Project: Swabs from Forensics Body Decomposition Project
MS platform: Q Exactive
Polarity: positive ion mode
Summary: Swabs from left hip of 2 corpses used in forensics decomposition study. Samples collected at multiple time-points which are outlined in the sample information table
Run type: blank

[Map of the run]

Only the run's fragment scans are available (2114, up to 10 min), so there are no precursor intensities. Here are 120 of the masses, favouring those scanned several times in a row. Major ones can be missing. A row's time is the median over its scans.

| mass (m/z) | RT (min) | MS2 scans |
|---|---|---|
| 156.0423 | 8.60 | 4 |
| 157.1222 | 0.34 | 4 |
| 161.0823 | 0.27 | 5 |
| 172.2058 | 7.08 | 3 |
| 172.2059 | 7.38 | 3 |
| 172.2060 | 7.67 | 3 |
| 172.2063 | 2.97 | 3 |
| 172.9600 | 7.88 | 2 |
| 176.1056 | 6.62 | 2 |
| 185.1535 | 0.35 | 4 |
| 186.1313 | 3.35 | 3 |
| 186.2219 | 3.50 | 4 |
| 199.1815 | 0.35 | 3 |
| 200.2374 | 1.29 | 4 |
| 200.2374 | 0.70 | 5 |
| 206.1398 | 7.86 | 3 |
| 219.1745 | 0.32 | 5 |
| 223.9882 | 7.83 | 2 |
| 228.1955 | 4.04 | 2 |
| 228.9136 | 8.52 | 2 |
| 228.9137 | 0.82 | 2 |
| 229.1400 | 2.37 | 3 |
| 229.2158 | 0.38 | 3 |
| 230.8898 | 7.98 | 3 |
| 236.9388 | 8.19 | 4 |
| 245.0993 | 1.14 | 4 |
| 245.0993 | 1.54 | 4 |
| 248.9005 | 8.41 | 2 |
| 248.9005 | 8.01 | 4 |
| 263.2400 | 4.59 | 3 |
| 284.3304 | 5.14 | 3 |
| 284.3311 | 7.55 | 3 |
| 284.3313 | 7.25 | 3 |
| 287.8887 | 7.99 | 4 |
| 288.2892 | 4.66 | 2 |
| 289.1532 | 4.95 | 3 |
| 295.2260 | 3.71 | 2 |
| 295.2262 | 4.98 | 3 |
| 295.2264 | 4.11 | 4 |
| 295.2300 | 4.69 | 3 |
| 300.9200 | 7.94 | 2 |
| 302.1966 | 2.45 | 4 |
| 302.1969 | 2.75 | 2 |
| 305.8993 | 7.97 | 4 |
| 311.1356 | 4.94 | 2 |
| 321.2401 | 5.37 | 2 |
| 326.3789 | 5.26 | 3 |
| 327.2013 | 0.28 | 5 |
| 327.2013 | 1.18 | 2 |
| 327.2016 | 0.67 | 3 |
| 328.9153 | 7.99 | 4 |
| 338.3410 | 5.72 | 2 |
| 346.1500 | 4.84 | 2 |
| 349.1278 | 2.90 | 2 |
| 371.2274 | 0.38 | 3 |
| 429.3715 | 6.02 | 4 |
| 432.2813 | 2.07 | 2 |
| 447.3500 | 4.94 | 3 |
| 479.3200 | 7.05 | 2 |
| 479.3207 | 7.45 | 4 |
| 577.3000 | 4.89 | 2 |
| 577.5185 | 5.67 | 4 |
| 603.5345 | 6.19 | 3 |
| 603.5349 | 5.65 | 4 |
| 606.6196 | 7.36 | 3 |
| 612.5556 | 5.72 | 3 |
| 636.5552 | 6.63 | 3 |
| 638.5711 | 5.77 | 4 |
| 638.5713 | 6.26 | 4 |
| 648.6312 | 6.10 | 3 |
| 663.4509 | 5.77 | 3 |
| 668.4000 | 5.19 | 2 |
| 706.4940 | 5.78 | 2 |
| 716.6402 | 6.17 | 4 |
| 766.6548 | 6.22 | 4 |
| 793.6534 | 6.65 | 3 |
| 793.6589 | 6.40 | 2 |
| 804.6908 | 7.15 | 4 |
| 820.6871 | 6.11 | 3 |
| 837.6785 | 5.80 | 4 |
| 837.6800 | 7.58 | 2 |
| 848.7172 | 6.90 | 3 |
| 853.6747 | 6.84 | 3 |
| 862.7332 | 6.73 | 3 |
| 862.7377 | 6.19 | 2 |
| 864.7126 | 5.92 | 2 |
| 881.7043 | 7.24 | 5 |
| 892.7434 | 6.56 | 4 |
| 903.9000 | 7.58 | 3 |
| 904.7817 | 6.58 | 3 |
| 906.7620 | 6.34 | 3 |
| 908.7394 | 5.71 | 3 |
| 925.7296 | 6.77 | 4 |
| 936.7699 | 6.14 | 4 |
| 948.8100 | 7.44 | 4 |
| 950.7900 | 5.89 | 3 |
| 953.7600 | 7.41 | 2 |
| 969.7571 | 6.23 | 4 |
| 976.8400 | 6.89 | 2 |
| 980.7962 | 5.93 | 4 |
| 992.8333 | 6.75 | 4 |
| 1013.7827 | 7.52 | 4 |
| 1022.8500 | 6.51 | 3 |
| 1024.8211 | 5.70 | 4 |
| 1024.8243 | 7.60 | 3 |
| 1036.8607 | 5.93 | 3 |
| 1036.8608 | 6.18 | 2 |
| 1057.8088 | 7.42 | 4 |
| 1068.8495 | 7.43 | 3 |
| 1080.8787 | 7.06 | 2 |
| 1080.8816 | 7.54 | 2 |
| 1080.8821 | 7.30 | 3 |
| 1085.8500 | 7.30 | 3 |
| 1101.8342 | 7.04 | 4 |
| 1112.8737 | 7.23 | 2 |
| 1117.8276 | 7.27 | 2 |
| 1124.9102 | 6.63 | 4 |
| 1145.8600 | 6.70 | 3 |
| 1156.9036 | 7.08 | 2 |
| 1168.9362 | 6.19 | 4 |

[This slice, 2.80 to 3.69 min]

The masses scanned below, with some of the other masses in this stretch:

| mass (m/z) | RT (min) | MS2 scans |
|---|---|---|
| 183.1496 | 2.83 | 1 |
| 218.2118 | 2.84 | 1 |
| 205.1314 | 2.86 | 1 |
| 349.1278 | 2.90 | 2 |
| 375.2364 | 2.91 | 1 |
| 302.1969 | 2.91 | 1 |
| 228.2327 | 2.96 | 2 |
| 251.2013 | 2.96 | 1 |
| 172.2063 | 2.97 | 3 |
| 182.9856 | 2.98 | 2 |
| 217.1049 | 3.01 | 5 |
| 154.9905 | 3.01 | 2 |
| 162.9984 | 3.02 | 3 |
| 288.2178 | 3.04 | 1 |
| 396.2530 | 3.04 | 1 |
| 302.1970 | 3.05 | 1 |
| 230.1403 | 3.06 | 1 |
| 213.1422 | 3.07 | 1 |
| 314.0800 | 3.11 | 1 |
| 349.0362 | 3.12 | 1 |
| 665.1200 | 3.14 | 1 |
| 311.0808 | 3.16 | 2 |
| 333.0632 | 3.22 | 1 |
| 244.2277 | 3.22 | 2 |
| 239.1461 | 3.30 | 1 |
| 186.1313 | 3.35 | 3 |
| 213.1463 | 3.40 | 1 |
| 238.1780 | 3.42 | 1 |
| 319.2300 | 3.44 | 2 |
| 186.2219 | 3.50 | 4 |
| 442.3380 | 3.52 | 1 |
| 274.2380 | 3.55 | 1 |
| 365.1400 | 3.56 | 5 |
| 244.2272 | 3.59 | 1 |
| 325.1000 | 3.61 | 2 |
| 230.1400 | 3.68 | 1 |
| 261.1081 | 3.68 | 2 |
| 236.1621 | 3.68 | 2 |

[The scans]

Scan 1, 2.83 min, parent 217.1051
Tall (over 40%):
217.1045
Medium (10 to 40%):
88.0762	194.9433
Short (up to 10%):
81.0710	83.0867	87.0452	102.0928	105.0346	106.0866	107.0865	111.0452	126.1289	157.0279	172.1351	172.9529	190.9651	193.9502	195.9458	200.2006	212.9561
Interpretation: Likely inorganic or metal-containing ion. A better scan would help confirm this.

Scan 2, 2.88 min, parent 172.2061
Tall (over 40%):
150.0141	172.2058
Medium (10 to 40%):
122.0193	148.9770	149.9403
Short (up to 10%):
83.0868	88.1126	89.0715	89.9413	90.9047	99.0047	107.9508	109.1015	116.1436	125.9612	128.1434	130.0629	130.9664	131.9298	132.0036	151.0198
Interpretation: Peaks explained: 128.1434 C8H18N+, 116.1436 C7H18N+, 88.1126 C5H14N+. Ion formula probably C11H26N+. Much of the strong signal is not assigned to this ion.

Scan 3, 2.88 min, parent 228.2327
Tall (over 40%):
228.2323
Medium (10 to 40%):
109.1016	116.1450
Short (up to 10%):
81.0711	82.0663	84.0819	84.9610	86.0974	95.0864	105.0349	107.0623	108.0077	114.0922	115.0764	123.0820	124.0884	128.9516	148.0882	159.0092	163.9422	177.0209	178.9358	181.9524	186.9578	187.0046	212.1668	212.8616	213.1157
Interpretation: Ion formula probably C14H30NO+. A better scan would help confirm this.

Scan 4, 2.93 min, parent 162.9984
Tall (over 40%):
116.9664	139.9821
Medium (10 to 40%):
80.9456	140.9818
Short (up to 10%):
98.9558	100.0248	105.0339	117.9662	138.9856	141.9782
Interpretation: Likely inorganic or metal-containing ion.

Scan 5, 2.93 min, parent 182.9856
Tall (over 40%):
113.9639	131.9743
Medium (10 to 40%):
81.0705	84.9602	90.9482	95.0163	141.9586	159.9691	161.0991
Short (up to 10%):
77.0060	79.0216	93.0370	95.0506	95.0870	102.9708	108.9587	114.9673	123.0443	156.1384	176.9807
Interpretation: Likely inorganic or metal-containing ion.

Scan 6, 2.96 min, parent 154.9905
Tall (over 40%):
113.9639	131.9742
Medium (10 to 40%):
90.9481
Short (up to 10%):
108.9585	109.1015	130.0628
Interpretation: Probably not a sample metabolite as such: iron adduct ion, FeC4H7N2O+.

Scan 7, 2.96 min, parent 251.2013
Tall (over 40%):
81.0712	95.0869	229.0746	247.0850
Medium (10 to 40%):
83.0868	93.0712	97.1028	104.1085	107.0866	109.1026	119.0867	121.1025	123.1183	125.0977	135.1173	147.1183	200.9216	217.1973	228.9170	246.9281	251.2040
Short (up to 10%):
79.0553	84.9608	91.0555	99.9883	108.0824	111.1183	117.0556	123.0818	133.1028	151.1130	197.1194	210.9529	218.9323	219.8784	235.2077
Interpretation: Small ions: 121.1025 C9H13+, 109.1026 C8H13+, 95.0869 C7H11+, 93.0712 C7H9+, 81.0712 C6H9+.

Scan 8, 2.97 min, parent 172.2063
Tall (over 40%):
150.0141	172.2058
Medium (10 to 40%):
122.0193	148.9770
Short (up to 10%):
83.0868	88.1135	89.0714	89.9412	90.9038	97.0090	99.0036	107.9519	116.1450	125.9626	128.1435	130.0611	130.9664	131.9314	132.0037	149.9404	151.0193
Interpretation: Assigned ions: 128.1435 C8H18N+, 116.1450 C7H18N+, 88.1135 C5H14N+, 83.0868 C6H11+. Ion formula probably C11H26N+.

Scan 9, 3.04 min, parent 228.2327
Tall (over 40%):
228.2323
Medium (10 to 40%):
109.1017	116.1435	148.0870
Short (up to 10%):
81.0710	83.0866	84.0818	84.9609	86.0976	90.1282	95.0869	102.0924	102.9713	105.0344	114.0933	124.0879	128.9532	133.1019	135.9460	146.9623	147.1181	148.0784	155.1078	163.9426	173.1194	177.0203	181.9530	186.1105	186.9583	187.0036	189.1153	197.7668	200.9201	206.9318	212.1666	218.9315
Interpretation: Ion formula probably C14H30NO+.

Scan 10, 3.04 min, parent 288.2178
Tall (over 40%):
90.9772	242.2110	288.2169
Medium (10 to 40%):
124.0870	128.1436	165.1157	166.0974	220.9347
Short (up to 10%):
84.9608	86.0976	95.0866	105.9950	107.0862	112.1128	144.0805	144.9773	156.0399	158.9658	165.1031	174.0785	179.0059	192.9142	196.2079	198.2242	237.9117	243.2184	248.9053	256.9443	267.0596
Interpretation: Ion formula probably C15H30NO4+. The call may need more than this one scan.

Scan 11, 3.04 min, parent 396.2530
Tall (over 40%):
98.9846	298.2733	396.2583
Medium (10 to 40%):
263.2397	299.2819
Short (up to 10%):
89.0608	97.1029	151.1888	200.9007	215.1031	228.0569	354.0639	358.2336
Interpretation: Tentative formulas, best first: C18H39NO6P+ 0.13. Small ions: 89.0608 C4H9O2+.

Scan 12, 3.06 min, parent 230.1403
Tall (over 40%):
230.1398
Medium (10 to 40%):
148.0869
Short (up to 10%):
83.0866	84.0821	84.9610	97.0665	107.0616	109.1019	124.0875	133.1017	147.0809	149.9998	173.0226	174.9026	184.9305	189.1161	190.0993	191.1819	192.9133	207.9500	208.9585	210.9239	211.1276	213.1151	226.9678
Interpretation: Ion formula probably C12H16N5+. The call may need more than this one scan.

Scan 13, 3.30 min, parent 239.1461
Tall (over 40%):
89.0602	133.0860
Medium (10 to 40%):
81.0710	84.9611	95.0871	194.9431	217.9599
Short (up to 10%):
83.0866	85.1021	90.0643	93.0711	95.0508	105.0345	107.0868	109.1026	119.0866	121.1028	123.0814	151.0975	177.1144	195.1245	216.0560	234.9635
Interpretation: Peaks explained: 133.0860 C6H13O3+, 95.0871 C7H11+, 89.0602 C4H9O2+. [M+H]+ of C10H22O6; probably pentaethylene glycol, OCCOCCOCCOCCOCCO or a near isomer.
Ranked candidates for C10H22O6 [M+H]+:
pentaethylene glycol, OCCOCCOCCOCCOCCO (0.37)
other (0.63)

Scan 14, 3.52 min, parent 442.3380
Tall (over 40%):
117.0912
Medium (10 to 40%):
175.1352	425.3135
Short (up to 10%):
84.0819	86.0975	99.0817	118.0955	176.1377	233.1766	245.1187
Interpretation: Fragments: 425.3135 C21H45O8+, 233.1766 C12H25O4+, 117.0912 C6H13O2+, 99.0817 C6H11O+. Ion formula C21H48NO8+; adduct and structure open.

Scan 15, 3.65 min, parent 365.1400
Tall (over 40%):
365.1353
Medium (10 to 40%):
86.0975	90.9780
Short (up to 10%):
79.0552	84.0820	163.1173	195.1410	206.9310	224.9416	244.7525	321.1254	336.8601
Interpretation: Small ions: 86.0975 C5H12N+, 84.0820 C5H10N+, 79.0552 C6H7+. Commonly read as 86.0975 (leucine or isoleucine immonium), 84.0820 (lysine or pipecolate immonium), though other structures fit.

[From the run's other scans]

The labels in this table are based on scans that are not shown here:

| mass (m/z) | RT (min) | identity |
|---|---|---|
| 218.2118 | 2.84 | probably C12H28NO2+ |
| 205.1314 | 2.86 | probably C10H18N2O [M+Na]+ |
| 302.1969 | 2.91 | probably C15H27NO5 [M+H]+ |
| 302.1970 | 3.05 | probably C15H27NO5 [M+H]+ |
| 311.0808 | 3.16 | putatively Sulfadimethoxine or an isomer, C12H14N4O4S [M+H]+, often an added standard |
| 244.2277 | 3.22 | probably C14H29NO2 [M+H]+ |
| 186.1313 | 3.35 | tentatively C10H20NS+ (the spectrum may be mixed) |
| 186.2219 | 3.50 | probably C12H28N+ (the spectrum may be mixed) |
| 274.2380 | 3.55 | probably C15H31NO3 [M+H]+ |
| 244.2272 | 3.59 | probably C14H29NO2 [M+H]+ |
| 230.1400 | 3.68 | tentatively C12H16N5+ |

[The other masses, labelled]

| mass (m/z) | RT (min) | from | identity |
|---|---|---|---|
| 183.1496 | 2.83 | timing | probably [M+H]+ of the molecule that gives 205.1314 (C10H18N2O) |
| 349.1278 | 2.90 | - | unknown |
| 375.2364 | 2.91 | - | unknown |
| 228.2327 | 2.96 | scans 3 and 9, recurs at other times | tentatively C14H30NO+ (perhaps background, or a peak's tail) |
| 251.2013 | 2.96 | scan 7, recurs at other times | unknown (perhaps background, or a peak's tail) |
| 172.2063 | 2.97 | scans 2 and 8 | tentatively C11H26N+ (the spectrum may be mixed) |
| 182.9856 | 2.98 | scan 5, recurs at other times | probably an inorganic or metal-containing ion (perhaps background, or a peak's tail) |
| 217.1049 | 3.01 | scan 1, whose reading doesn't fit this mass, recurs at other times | unknown (perhaps background, or a peak's tail) |
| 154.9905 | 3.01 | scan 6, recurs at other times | probably an iron adduct ion (perhaps background, or a peak's tail) |
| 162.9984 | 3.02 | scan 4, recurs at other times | probably an inorganic or metal-containing ion (perhaps background, or a peak's tail) |
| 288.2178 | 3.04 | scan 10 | tentatively C15H30NO4+ |
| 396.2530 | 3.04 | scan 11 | unknown |
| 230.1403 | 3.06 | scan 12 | tentatively C12H16N5+ |
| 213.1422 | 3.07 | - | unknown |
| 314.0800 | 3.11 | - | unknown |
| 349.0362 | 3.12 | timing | probably [M+K]+ of the molecule that gives 311.0808 (putatively Sulfadimethoxine or an isomer), often an added standard |
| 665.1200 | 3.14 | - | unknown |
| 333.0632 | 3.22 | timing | probably [M+Na]+ of the molecule that gives 311.0808 (putatively Sulfadimethoxine or an isomer), often an added standard |
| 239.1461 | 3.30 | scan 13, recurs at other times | likely pentaethylene glycol or an isomer, C10H22O6 [M+H]+, usually a lab contaminant (perhaps background, or a peak's tail) |
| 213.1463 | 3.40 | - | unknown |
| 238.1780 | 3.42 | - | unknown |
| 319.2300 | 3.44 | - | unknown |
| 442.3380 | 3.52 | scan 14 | C21H48NO8+ |
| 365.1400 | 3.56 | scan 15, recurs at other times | unknown (perhaps background, or a peak's tail) |
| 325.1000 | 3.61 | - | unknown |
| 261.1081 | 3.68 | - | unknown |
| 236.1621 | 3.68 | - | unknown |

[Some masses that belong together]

- At 2.86 min, 2 masses probably come from one molecule, C10H18N2O: 205.1314 [M+Na]+ and 183.1496 [M+H]+.
- At 3.16 min, 3 masses probably come from one molecule, putatively Sulfadimethoxine or an isomer (C12H14N4O4S), often an added standard: 311.0808 [M+H]+, 333.0632 [M+Na]+ and 349.0362 [M+K]+.